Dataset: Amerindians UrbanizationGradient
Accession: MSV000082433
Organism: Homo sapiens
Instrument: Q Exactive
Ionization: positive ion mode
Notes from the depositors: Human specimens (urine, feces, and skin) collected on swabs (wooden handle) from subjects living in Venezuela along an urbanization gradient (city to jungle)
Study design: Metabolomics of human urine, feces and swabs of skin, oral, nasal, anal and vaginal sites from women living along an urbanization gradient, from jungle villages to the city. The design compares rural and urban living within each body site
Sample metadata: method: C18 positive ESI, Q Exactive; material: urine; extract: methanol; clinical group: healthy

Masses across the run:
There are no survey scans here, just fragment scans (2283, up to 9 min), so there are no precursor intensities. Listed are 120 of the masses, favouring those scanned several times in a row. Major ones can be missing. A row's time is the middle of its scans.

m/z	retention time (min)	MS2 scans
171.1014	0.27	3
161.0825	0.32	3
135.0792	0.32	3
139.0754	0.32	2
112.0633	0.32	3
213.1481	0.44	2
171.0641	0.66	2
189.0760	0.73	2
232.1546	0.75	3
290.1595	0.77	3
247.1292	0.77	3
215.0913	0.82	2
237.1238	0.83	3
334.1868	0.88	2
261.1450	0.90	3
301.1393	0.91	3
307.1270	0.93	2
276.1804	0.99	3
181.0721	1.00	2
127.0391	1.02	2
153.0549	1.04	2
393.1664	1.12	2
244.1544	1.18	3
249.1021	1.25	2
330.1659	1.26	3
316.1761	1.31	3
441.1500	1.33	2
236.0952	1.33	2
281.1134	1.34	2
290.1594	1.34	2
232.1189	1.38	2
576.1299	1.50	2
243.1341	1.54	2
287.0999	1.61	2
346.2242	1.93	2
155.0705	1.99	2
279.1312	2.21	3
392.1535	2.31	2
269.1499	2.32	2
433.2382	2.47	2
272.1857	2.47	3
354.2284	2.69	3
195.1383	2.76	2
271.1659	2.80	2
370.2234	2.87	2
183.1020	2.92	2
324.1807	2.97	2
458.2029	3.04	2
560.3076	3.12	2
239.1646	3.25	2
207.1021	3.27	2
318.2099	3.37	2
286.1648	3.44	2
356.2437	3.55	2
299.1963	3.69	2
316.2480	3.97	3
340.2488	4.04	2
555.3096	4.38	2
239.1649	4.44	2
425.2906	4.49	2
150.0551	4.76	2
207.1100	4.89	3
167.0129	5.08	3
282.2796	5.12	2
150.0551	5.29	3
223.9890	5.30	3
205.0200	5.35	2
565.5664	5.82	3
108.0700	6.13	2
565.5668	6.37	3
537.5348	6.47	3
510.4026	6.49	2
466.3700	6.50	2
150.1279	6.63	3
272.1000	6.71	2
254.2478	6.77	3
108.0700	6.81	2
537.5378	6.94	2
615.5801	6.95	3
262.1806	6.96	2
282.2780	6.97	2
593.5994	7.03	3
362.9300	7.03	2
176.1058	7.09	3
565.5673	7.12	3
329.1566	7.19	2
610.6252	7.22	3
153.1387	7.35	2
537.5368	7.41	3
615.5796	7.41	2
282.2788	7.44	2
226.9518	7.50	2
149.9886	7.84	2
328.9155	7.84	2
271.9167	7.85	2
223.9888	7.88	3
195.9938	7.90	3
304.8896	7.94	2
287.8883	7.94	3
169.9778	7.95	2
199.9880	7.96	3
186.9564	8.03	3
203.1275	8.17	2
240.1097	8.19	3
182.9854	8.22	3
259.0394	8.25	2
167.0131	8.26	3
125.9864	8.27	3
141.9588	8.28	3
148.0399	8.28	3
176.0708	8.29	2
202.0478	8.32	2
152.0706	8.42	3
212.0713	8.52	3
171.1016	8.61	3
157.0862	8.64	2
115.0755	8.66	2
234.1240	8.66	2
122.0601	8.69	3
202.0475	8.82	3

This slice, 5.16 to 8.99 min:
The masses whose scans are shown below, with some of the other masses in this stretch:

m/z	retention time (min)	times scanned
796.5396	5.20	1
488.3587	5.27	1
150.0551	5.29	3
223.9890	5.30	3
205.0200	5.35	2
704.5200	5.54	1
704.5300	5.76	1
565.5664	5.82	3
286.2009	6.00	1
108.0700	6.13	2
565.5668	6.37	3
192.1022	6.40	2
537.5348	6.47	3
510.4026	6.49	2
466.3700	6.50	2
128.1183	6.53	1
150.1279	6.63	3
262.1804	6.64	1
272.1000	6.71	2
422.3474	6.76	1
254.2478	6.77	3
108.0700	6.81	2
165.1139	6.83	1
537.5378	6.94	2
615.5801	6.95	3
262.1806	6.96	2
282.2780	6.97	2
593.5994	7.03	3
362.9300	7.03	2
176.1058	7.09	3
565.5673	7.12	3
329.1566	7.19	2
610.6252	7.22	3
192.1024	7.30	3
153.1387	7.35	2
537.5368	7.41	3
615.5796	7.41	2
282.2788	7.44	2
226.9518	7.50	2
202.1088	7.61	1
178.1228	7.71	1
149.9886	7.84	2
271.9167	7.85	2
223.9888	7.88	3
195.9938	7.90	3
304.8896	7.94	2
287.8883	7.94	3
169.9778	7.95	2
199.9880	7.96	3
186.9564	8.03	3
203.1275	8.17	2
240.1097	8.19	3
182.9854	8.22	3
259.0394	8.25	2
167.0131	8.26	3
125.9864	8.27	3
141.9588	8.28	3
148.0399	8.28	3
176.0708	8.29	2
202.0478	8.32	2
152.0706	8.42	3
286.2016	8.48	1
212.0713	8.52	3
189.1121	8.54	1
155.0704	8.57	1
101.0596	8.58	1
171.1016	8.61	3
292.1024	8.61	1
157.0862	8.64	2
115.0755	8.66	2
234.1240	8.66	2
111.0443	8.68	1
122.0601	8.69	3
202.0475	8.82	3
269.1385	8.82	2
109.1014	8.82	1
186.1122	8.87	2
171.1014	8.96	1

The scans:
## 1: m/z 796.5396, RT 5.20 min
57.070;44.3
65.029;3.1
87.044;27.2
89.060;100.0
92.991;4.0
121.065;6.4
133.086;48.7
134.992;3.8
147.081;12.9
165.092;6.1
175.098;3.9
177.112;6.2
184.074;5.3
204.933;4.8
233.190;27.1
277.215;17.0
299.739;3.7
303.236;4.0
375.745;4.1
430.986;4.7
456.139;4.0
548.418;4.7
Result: C40H78NO14+; most likely C40H74O14 as [M+NH4]+. No structure assigned.
Peaks: 57.070 = C4H9+; 87.044 = C4H7O2+; 89.060 = C4H9O2+; 121.065 = C8H9O+; 133.086 = C6H13O3+; 147.081 = C10H11O+; 165.092 = C10H13O2+; 177.112 = C8H17O4+; 233.190 = C16H25O+; 277.215 = C18H29O2+; 548.418 = C29H58NO8+
Structure candidates for C40H74O14 [M+NH4]+, most likely first: Triton X-100.13, CC(C)(C)CC(C)(C)c1ccc(OCCOCCOCCOCCOCCOCCOCCOCCOCCOCCOCCOCCOCCO)cc1, p=48%; CCCCCCCCc1ccc(OCCOCCOCCOCCOCCOCCOCCOCCOCCOCCOCCOCCOCCO)cc1, p=15%; none of these, p=37%

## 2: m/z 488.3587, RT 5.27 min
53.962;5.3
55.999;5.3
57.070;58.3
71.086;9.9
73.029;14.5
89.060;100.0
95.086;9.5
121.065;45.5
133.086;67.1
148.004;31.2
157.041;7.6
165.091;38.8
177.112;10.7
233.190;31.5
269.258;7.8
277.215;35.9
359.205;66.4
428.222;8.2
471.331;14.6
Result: Composition C26H50NO7+; not identified further. Likely class: Benzene and substituted derivatives.
Peaks: 57.070 = C4H9+; 71.086 = C5H11+; 73.029 = C3H5O2+; 95.086 = C7H11+; 121.065 = C8H9O+; 165.091 = C10H13O2+; 233.190 = C16H25O+; 359.205 = C18H31O7+; 471.331 = C26H47O7+ (NH3 lost)

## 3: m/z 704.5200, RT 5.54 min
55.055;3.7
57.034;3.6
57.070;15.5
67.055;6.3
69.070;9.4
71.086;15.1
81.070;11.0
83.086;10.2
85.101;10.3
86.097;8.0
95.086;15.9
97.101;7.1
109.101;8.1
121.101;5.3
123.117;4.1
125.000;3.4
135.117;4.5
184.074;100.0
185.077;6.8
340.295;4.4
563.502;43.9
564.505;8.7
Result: Level 4: C38H75NO8P+.
Peaks: 57.070 = C4H9+; 67.055 = C5H7+; 69.070 = C5H9+; 71.086 = C5H11+; 81.070 = C6H9+; 83.086 = C6H11+; 85.101 = C6H13+; 86.097 = C5H12N+; 95.086 = C7H11+; 97.101 = C7H13+; 109.101 = C8H13+; 121.101 = C9H13+; 123.117 = C9H15+; 135.117 = C10H15+; 184.074 = C5H15NO4P+; 563.502 = C36H67O4+

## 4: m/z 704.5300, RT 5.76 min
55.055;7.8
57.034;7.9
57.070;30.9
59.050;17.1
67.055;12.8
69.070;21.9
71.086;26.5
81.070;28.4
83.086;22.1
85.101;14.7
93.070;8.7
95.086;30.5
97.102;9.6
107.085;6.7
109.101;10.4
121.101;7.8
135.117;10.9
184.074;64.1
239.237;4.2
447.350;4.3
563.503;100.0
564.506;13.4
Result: Fragments with one fitting formula: 135.117 C10H15+, 121.101 C9H13+, 109.101 C8H13+, 107.085 C8H11+, 97.102 C7H13+, 95.086 C7H11+, 93.070 C7H9+, 85.101 C6H13+, 83.086 C6H11+, 81.070 C6H9+, 71.086 C5H11+, 69.070 C5H9+, 67.055 C5H7+, 59.050 C3H7O+, 57.070 C4H9+, 57.034 C3H5O+, 55.055 C4H7+. No formula scored well. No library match.

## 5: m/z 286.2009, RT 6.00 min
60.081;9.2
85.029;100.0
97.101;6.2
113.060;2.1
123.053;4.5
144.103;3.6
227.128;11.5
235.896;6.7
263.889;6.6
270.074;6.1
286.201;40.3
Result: [M+H]+ of CAR 8:1, C15H27NO4 (rule-based lipid annotation). The chain is known only by its carbons and double bonds.
Peaks: 60.081 = C3H10N+; 85.029 = C4H5O2+; 97.101 = C7H13+; 227.128 = C12H19O4+ (C3H9N lost); 286.201 = precursor

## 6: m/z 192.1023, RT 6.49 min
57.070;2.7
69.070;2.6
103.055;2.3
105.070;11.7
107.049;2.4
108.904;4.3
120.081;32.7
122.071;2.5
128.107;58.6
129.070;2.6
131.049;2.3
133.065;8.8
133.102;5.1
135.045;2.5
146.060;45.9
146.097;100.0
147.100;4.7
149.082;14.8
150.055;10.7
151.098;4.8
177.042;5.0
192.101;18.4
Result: Composition C11H14NO2+; not identified further.
Peaks: 105.070 = C8H9+ (C3H5NO2 lost); 120.081 = C8H10N+ (C3H4O2 lost); 133.065 = C9H9O+ (C2H5NO lost); 133.102 = C10H13+ (CHNO2 lost); 146.060 = C9H8NO+ (C2H6O lost); 146.097 = C10H12N+ (CH2O2 lost); 150.055 = C8H8NO2+ (C3H6 lost); 192.101 = precursor

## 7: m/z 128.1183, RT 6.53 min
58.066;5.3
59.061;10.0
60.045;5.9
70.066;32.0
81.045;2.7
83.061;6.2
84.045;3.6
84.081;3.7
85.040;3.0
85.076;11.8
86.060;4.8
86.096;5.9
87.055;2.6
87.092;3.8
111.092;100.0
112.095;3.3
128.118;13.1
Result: Composition C6H14N3+; not identified further.
Peaks: 58.066 = C3H8N+ (C3H6N2 lost); 59.061 = C2H7N2+ (C4H7N lost); 70.066 = C4H8N+ (C2H6N2 lost); 83.061 = C4H7N2+ (C2H7N lost); 85.076 = C4H9N2+ (C2H5N lost); 86.096 = C5H12N+ (CH2N2 lost); 111.092 = C6H11N2+ (NH3 lost); 128.118 = precursor
Structure candidates for C6H13N3 [M+H]+, most likely first: 2-(2-methyl-4,5-dihydroimidazol-1-yl)ethanamine, CC1=NCCN1CCN, p=10%; none of these, p=90%

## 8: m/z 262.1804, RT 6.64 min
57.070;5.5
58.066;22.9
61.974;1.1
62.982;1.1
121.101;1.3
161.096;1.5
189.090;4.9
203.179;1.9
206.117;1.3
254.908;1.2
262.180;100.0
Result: Composition C16H24NO2+; not identified further.
Peaks: 57.070 = C4H9+; 58.066 = C3H8N+; 121.101 = C9H13+; 161.096 = C11H13O+; 189.090 = C12H13O2+ (C4H11N lost); 203.179 = C15H23+ (CHNO2 lost); 206.117 = C12H16NO2+ (C4H8 lost); 262.180 = precursor

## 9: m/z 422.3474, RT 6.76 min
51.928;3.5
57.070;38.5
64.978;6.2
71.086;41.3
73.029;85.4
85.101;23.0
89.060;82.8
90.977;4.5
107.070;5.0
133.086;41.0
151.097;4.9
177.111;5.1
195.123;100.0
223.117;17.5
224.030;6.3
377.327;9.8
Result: C22H48NO6+; most likely C22H44O6 as [M+NH4]+. No structure assigned.
Peaks: 57.070 = C4H9+; 71.086 = C5H11+; 73.029 = C3H5O2+; 85.101 = C6H13+; 107.070 = C4H11O3+; 151.097 = C6H15O4+; 195.123 = C8H19O5+; 223.117 = C9H19O6+; 377.327 = C21H45O5+ (CH3NO lost)
Structure candidates for C22H44O6 [M+NH4]+, most likely first: CCCCCCCCCCCCCOCCOCCOCCOCCOC=O (in silico), p=20%; none of these, p=80%

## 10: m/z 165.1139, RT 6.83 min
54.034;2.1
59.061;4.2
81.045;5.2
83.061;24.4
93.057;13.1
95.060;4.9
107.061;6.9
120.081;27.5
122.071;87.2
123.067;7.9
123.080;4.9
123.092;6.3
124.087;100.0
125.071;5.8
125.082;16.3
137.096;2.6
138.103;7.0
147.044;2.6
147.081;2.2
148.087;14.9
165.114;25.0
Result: Composition C8H13N4+; not identified further.
Peaks: 59.061 = C2H7N2+; 81.045 = C4H5N2+ (C4H8N2 lost); 83.061 = C4H7N2+ (C4H6N2 lost); 93.057 = C6H7N+•; 95.060 = C5H7N2+ (C3H6N2 lost); 107.061 = C6H7N2+ (C2H6N2 lost); 122.071 = C6H8N3+ (C2H5N lost); 123.067 = C5H7N4+ (C3H6 lost); 123.092 = C7H11N2+ (CH2N2 lost); 124.087 = C6H10N3+ (C2H3N lost); 125.082 = C5H9N4+ (C3H4 lost); 138.103 = C7H12N3+ (HCN lost); 148.087 = C8H10N3+ (NH3 lost); 165.114 = precursor

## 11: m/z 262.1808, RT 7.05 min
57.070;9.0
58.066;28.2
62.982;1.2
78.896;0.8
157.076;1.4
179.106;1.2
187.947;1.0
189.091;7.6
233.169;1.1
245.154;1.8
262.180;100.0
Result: Composition C16H24NO2+; not identified further.
Peaks: 57.070 = C4H9+; 58.066 = C3H8N+; 179.106 = C11H15O2+ (C5H9N lost); 189.091 = C12H13O2+ (C4H11N lost); 245.154 = C16H21O2+ (NH3 lost); 262.180 = precursor

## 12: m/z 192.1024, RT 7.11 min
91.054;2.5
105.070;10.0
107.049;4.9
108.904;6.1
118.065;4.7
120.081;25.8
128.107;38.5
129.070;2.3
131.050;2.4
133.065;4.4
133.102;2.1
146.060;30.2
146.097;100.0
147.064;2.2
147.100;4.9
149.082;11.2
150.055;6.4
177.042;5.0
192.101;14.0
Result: Composition C11H14NO2+; not identified further.
Peaks: 105.070 = C8H9+ (C3H5NO2 lost); 107.049 = C7H7O+ (C4H7NO lost); 118.065 = C8H8N+ (C3H6O2 lost); 120.081 = C8H10N+ (C3H4O2 lost); 133.065 = C9H9O+ (C2H5NO lost); 146.060 = C9H8NO+ (C2H6O lost); 146.097 = C10H12N+ (CH2O2 lost); 150.055 = C8H8NO2+ (C3H6 lost); 192.101 = precursor

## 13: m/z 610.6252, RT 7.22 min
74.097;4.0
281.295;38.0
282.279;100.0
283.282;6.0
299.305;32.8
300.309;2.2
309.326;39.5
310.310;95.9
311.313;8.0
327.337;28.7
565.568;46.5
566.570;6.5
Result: Composition C38H80N3O2+; not identified further. This ion alone may not settle the call.
Peaks: 281.295 = C18H37N2+; 282.279 = C18H36NO+; 299.305 = C18H39N2O+; 309.326 = C20H41N2+; 310.310 = C20H40NO+; 327.337 = C20H43N2O+; 565.568 = C36H73N2O2+ (C2H7N lost)

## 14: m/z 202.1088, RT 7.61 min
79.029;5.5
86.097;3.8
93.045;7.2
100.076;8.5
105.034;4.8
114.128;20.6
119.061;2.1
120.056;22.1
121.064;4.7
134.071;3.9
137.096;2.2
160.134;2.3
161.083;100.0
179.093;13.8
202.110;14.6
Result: Composition C10H12N5+; not identified further.
Peaks: 79.029 = C4H3N2+; 93.045 = C5H5N2+; 120.056 = C6H6N3+ (C4H6N2 lost); 161.083 = C8H9N4+ (C2H3N lost); 202.110 = precursor

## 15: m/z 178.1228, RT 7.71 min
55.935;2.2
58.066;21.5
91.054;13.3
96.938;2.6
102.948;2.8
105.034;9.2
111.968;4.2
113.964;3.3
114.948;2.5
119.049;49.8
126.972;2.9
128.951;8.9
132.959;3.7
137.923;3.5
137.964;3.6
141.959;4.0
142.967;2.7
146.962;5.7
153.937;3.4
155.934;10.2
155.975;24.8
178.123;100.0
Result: Composition C11H16NO+; not identified further.
Peaks: 58.066 = C3H8N+; 91.054 = C7H7+ (C4H9NO lost); 105.034 = C7H5O+ (C4H11N lost); 119.049 = C8H7O+ (C3H9N lost); 178.123 = precursor
Structure candidates for C11H16NO [M]+, most likely first: (2-formylphenyl)methyl-trimethylazanium, C[N+](C)(C)Cc1ccccc1C=O, p=27%; trimethyl(phenacyl)azanium, C[N+](C)(C)CC(=O)c1ccccc1, p=17%; (3-formylphenyl)methyl-trimethylazanium, C[N+](C)(C)Cc1cccc(C=O)c1, p=11%; (4-formylphenyl)methyl-trimethylazanium, C[N+](C)(C)Cc1ccc(C=O)cc1, p=7%; none of these, p=38%

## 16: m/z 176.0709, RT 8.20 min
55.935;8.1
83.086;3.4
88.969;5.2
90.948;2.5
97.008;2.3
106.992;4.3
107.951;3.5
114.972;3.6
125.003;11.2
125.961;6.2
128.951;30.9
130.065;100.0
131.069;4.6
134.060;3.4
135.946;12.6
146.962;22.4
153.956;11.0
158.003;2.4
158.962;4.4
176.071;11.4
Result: Best structure, with high confidence: Indole-3-acetic acid, O=C(O)Cc1c[nH]c2ccccc12 (C10H9NO2, [M+H]+). Likely class: Indoles and derivatives.
Peaks: 130.065 = C9H8N+ indolylmethyl (quinolinium); 176.071 = precursor
Structure candidates for C10H9NO2 [M+H]+, most likely first: Indole-3-acetic acid, O=C(O)Cc1c[nH]c2ccccc12, p=90%; none of these, p=10%

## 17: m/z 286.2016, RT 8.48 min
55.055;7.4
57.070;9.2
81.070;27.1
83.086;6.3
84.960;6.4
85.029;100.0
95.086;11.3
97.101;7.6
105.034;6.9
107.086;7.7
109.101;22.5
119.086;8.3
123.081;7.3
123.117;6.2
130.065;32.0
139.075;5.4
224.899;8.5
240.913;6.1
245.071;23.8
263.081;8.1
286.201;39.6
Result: Composition C15H28NO4+; not identified further. Likely class: Fatty Acyls.
Peaks: 55.055 = C4H7+; 57.070 = C4H9+; 81.070 = C6H9+; 83.086 = C6H11+; 85.029 = C4H5O2+; 95.086 = C7H11+; 97.101 = C7H13+; 105.034 = C7H5O+; 107.086 = C8H11+; 109.101 = C8H13+; 119.086 = C9H11+; 123.081 = C8H11O+; 123.117 = C9H15+; 130.065 = C9H8N+; 139.075 = C8H11O2+; 286.201 = precursor

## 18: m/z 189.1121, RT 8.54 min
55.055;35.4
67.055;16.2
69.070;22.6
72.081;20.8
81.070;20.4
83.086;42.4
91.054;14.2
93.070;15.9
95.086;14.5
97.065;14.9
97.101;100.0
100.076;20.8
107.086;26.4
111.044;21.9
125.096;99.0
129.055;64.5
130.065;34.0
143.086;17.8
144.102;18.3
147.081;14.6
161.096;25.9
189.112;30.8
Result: C9H17O4+; most likely C9H16O4 as [M+H]+. No structure assigned.
Peaks: 55.055 = C4H7+; 67.055 = C5H7+; 69.070 = C5H9+; 81.070 = C6H9+; 83.086 = C6H11+; 91.054 = C7H7+; 93.070 = C7H9+; 95.086 = C7H11+ (C2H6O4 lost); 97.065 = C6H9O+ (C3H8O3 lost); 97.101 = C7H13+ (C2H4O4 lost); 107.086 = C8H11+; 111.044 = C6H7O2+; 125.096 = C8H13O+ (CH2O2 + H2O lost); 129.055 = C6H9O3+ (C3H8O lost); 189.112 = precursor

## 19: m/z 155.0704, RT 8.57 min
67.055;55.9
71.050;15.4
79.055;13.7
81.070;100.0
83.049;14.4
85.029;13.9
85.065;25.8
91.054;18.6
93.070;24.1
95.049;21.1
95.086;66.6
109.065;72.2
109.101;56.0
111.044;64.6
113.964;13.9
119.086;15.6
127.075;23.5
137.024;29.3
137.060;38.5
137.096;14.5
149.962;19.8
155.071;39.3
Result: Composition C8H11O3+; not identified further.
Peaks: 67.055 = C5H7+ (C3H4O3 lost); 71.050 = C4H7O+ (C4H4O2 lost); 79.055 = C6H7+ (C2H4O3 lost); 81.070 = C6H9+ (C2H2O3 lost); 83.049 = C5H7O+ (C3H4O2 lost); 85.029 = C4H5O2+ (C4H6O lost); 85.065 = C5H9O+ (C3H2O2 lost); 91.054 = C7H7+ (CH2O2 + H2O lost); 93.070 = C7H9+ (CH2O3 lost); 95.049 = C6H7O+ (C2H4O2 lost); 109.065 = C7H9O+ (CH2O2 lost); 111.044 = C6H7O2+ (C2H4O lost); 127.075 = C7H11O2+ (CO lost); 137.060 = C8H9O2+ (H2O lost); 155.071 = precursor

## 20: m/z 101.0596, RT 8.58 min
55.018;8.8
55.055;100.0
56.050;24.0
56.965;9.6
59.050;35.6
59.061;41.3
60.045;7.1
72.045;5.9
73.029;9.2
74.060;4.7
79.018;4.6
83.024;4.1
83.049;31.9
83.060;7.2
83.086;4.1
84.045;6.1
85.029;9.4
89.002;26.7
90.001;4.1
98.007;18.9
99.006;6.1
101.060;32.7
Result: C5H9O2+; most likely C5H8O2 as [M+H]+. No structure assigned.
Peaks: 55.018 = C3H3O+ (C2H6O lost); 55.055 = C4H7+ (CH2O2 lost); 59.050 = C3H7O+ (C2H2O lost); 73.029 = C3H5O2+ (C2H4 lost); 83.049 = C5H7O+ (H2O lost); 85.029 = C4H5O2+ (CH4 lost); 101.060 = precursor
Structure candidates for C5H8O2 [M+H]+, most likely first: 5-valerolactone, O=C1CCCCO1, p=25%; pent-2-enoic acid, CCC=CC(=O)O, p=11%; 4-ethyloxetan-2-one, CCC1CC(=O)O1, p=3%; Cyclobutanecarboxylic acid, O=C(O)C1CCC1, p=3%; none of these, p=58%

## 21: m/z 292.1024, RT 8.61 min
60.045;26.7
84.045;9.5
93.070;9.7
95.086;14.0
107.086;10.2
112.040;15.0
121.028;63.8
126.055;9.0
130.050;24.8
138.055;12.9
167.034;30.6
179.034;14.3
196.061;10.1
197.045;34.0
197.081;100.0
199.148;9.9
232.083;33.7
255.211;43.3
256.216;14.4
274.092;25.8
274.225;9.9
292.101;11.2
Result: Composition C11H18NO8+; not identified further.
Peaks: 60.045 = C2H6NO+; 84.045 = C4H6NO+; 93.070 = C7H9+; 95.086 = C7H11+; 107.086 = C8H11+; 112.040 = C5H6NO2+; 121.028 = C7H5O2+; 126.055 = C6H8NO2+; 130.050 = C5H8NO3+; 138.055 = C7H8NO2+; 167.034 = C8H7O4+; 179.034 = C9H7O4+; 196.061 = C9H10NO4+; 197.045 = C9H9O5+; 197.081 = C10H13O4+ (CH5NO4 lost); 232.083 = C9H14NO6+ (C2H4O2 lost); 274.092 = C11H16NO7+ (H2O lost); 292.101 = precursor

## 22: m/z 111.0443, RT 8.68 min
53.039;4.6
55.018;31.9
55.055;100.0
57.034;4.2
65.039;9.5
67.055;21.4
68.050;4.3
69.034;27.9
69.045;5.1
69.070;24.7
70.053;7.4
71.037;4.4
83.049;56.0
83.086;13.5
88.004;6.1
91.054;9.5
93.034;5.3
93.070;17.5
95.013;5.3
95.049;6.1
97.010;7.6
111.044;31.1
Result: Composition C6H7O2+; not identified further.
Peaks: 53.039 = C4H5+ (C2H2O2 lost); 55.018 = C3H3O+ (C3H4O lost); 55.055 = C4H7+ (C2O2 lost); 57.034 = C3H5O+ (C3H2O lost); 65.039 = C5H5+ (CH2O2 lost); 67.055 = C5H7+ (CO2 lost); 69.034 = C4H5O+ (C2H2O lost); 83.049 = C5H7O+ (CO lost); 93.034 = C6H5O+ (H2O lost); 95.013 = C5H3O2+ (CH4 lost); 111.044 = precursor

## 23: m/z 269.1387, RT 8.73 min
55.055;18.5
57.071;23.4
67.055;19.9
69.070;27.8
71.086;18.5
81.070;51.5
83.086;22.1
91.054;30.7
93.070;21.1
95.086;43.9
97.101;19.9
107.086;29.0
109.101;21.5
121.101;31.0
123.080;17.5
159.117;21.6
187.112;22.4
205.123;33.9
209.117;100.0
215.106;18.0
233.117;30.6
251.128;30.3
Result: Composition C14H21O5+; not identified further.
Peaks: 55.055 = C4H7+; 57.071 = C4H9+; 67.055 = C5H7+; 69.070 = C5H9+; 71.086 = C5H11+; 81.070 = C6H9+; 83.086 = C6H11+; 91.054 = C7H7+; 93.070 = C7H9+; 95.086 = C7H11+; 97.101 = C7H13+; 107.086 = C8H11+; 109.101 = C8H13+; 121.101 = C9H13+; 123.080 = C8H11O+; 159.117 = C12H15+; 187.112 = C13H15O+; 205.123 = C13H17O2+ (CH2O2 + H2O lost); 209.117 = C12H17O3+ (C2H4O2 lost); 215.106 = C14H15O2+ (3 H2O lost); 233.117 = C14H17O3+ (2 H2O lost); 251.128 = C14H19O4+ (H2O lost)

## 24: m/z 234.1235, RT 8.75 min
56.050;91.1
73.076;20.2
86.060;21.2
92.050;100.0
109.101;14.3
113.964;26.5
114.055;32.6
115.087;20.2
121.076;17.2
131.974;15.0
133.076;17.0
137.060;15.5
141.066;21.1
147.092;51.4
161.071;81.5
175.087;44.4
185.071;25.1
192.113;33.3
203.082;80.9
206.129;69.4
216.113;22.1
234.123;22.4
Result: Ion formula probably C12H16N3O2+.
Peaks: 56.050 = C3H6N+; 73.076 = C3H9N2+; 86.060 = C4H8NO+; 92.050 = C6H6N+; 109.101 = C8H13+; 114.055 = C5H8NO2+; 115.087 = C5H11N2O+; 121.076 = C7H9N2+; 133.076 = C8H9N2+; 137.060 = C8H9O2+ (C4H7N3 lost); 141.066 = C6H9N2O2+ (C6H7N lost); 147.092 = C9H11N2+ (C3H5NO2 lost); 161.071 = C9H9N2O+ (C3H7NO lost); 175.087 = C10H11N2O+ (C2H5NO lost); 185.071 = C11H9N2O+; 192.113 = C10H14N3O+ (C2H2O lost); 203.082 = C11H11N2O2+ (CH5N lost); 206.129 = C11H16N3O+ (CO lost); 216.113 = C12H14N3O+ (H2O lost); 234.123 = precursor

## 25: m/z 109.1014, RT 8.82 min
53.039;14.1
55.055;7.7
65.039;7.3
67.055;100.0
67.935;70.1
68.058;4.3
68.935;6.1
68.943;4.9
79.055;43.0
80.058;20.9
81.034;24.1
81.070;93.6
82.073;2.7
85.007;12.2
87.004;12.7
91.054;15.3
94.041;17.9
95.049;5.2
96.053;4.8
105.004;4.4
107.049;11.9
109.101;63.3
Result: Composition C8H13+; not identified further.
Peaks: 53.039 = C4H5+ (C4H8 lost); 55.055 = C4H7+ (C4H6 lost); 65.039 = C5H5+ (C3H8 lost); 67.055 = C5H7+ (C3H6 lost); 79.055 = C6H7+ (C2H6 lost); 81.070 = C6H9+ (C2H4 lost); 109.101 = precursor
Structure candidates for C8H12 [M+H]+, most likely first: 4-Vinylcyclohexene, C=CC1CC=CCC1, p=6%; 1,3-Octadiene, C1=CCCCCC=C1, p=4%; none of these, p=90%

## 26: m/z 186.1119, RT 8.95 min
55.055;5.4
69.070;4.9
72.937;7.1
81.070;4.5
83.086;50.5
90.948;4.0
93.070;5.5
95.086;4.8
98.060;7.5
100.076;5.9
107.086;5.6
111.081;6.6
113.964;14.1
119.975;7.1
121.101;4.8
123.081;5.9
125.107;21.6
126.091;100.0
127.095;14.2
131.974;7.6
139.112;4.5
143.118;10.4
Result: Composition C9H16NO3+; not identified further.
Peaks: 55.055 = C4H7+; 69.070 = C5H9+; 81.070 = C6H9+; 83.086 = C6H11+; 93.070 = C7H9+ (C2H7NO3 lost); 95.086 = C7H11+ (C2H5NO3 lost); 98.060 = C5H8NO+ (C4H8O2 lost); 100.076 = C5H10NO+ (C4H6O2 lost); 107.086 = C8H11+ (CH5NO3 lost); 111.081 = C7H11O+ (C2H5NO2 lost); 123.081 = C8H11O+ (CH5NO2 lost); 126.091 = C7H12NO+ (C2H4O2 lost)

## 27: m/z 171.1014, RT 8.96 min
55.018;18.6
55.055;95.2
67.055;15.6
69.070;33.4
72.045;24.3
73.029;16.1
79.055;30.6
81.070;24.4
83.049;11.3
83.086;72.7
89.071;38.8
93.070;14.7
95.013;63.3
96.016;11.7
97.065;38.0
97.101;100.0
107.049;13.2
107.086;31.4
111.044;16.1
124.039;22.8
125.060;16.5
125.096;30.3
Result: Composition C9H15O3+; not identified further.
Peaks: 55.018 = C3H3O+; 55.055 = C4H7+; 67.055 = C5H7+; 69.070 = C5H9+; 73.029 = C3H5O2+ (C6H10O lost); 79.055 = C6H7+ (C3H8O3 lost); 81.070 = C6H9+ (C3H6O3 lost); 83.049 = C5H7O+ (C4H8O2 lost); 83.086 = C6H11+ (C3H4O3 lost); 93.070 = C7H9+ (C2H6O3 lost); 97.065 = C6H9O+ (C3H6O2 lost); 97.101 = C7H13+ (C2H2O3 lost); 107.049 = C7H7O+; 107.086 = C8H11+ (CH2O2 + H2O lost); 111.044 = C6H7O2+ (C3H8O lost); 125.060 = C7H9O2+ (C2H6O lost); 125.096 = C8H13O+ (CH2O2 lost)

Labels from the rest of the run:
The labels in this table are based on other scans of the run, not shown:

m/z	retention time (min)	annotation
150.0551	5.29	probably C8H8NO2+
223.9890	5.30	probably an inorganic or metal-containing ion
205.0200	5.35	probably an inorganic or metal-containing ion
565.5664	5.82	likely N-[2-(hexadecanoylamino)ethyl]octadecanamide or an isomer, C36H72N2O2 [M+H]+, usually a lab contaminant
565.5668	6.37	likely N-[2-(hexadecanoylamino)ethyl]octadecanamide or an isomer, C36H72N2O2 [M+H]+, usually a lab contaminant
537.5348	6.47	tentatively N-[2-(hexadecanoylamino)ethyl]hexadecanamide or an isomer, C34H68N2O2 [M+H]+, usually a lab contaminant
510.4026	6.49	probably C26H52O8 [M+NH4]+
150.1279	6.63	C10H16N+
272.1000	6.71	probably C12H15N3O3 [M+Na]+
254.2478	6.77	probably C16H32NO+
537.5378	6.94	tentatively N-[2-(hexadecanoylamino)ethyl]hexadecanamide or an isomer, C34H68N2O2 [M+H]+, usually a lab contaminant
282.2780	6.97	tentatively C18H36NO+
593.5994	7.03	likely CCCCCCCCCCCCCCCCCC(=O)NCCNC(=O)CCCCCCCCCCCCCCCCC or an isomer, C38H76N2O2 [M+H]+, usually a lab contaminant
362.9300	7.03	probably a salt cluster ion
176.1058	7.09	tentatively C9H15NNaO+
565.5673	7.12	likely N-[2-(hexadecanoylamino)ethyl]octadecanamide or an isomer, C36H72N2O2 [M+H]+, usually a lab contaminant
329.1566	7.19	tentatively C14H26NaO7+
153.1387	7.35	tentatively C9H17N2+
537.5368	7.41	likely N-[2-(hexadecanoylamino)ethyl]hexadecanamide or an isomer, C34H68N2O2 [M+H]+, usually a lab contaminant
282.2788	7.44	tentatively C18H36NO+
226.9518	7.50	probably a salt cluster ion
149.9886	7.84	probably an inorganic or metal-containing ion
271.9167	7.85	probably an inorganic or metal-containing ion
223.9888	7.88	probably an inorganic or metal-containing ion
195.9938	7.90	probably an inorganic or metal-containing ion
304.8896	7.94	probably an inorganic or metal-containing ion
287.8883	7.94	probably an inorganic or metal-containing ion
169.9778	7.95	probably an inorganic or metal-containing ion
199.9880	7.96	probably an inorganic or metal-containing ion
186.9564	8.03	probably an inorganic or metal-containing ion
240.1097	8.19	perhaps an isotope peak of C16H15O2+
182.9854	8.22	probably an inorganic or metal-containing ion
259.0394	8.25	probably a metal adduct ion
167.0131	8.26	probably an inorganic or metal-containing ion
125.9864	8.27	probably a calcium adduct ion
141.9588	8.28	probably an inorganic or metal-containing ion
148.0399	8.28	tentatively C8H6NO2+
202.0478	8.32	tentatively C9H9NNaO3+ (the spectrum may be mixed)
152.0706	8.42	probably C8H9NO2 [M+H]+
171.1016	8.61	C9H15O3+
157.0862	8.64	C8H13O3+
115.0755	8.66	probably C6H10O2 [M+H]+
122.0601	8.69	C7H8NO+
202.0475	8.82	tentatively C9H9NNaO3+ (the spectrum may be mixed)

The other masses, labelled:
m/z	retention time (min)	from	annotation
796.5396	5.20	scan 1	probably C40H74O14 [M+NH4]+
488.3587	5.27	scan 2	C26H50NO7+
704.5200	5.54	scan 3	C38H75NO8P+
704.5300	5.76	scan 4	no label
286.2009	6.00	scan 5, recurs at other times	CAR 8:1, C15H27NO4 [M+H]+ (perhaps background, or a peak's tail)
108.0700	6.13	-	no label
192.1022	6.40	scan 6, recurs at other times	C11H14NO2+ (perhaps background, or a peak's tail)
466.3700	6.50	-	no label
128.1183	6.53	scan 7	C6H14N3+
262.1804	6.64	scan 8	C16H24NO2+
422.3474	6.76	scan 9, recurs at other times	probably C22H44O6 [M+NH4]+ (perhaps background, or a peak's tail)
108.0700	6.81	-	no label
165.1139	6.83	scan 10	C8H13N4+
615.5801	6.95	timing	probably [M+Na]+ of the molecule that gives 593.5994 (C38H76N2O2), usually a lab contaminant
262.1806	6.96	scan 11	C16H24NO2+
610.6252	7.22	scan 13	probably C38H80N3O2+
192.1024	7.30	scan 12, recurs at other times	C11H14NO2+ (perhaps background, or a peak's tail)
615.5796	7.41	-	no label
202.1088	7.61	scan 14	C10H12N5+
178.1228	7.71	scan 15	C11H16NO+
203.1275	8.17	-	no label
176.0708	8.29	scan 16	Indole-3-acetic acid, C10H9NO2 [M+H]+
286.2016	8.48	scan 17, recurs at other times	C15H28NO4+ (perhaps background, or a peak's tail)
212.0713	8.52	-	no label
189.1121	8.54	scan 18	probably C9H16O4 [M+H]+
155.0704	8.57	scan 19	C8H11O3+
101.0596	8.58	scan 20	probably C5H8O2 [M+H]+
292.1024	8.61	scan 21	C11H18NO8+
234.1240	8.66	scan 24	tentatively C12H16N3O2+
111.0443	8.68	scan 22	C6H7O2+
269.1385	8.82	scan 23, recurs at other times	C14H21O5+ (perhaps background, or a peak's tail)
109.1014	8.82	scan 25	C8H13+
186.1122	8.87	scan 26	C9H16NO3+
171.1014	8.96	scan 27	C9H15O3+

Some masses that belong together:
- At 7.03 min, 2 masses probably come from one molecule, likely CCCCCCCCCCCCCCCCCC(=O)NCCNC(=O)CCCCCCCCCCCCCCCCC or an isomer (C38H76N2O2), usually a lab contaminant: 593.5994 [M+H]+ and 615.5801 [M+Na]+.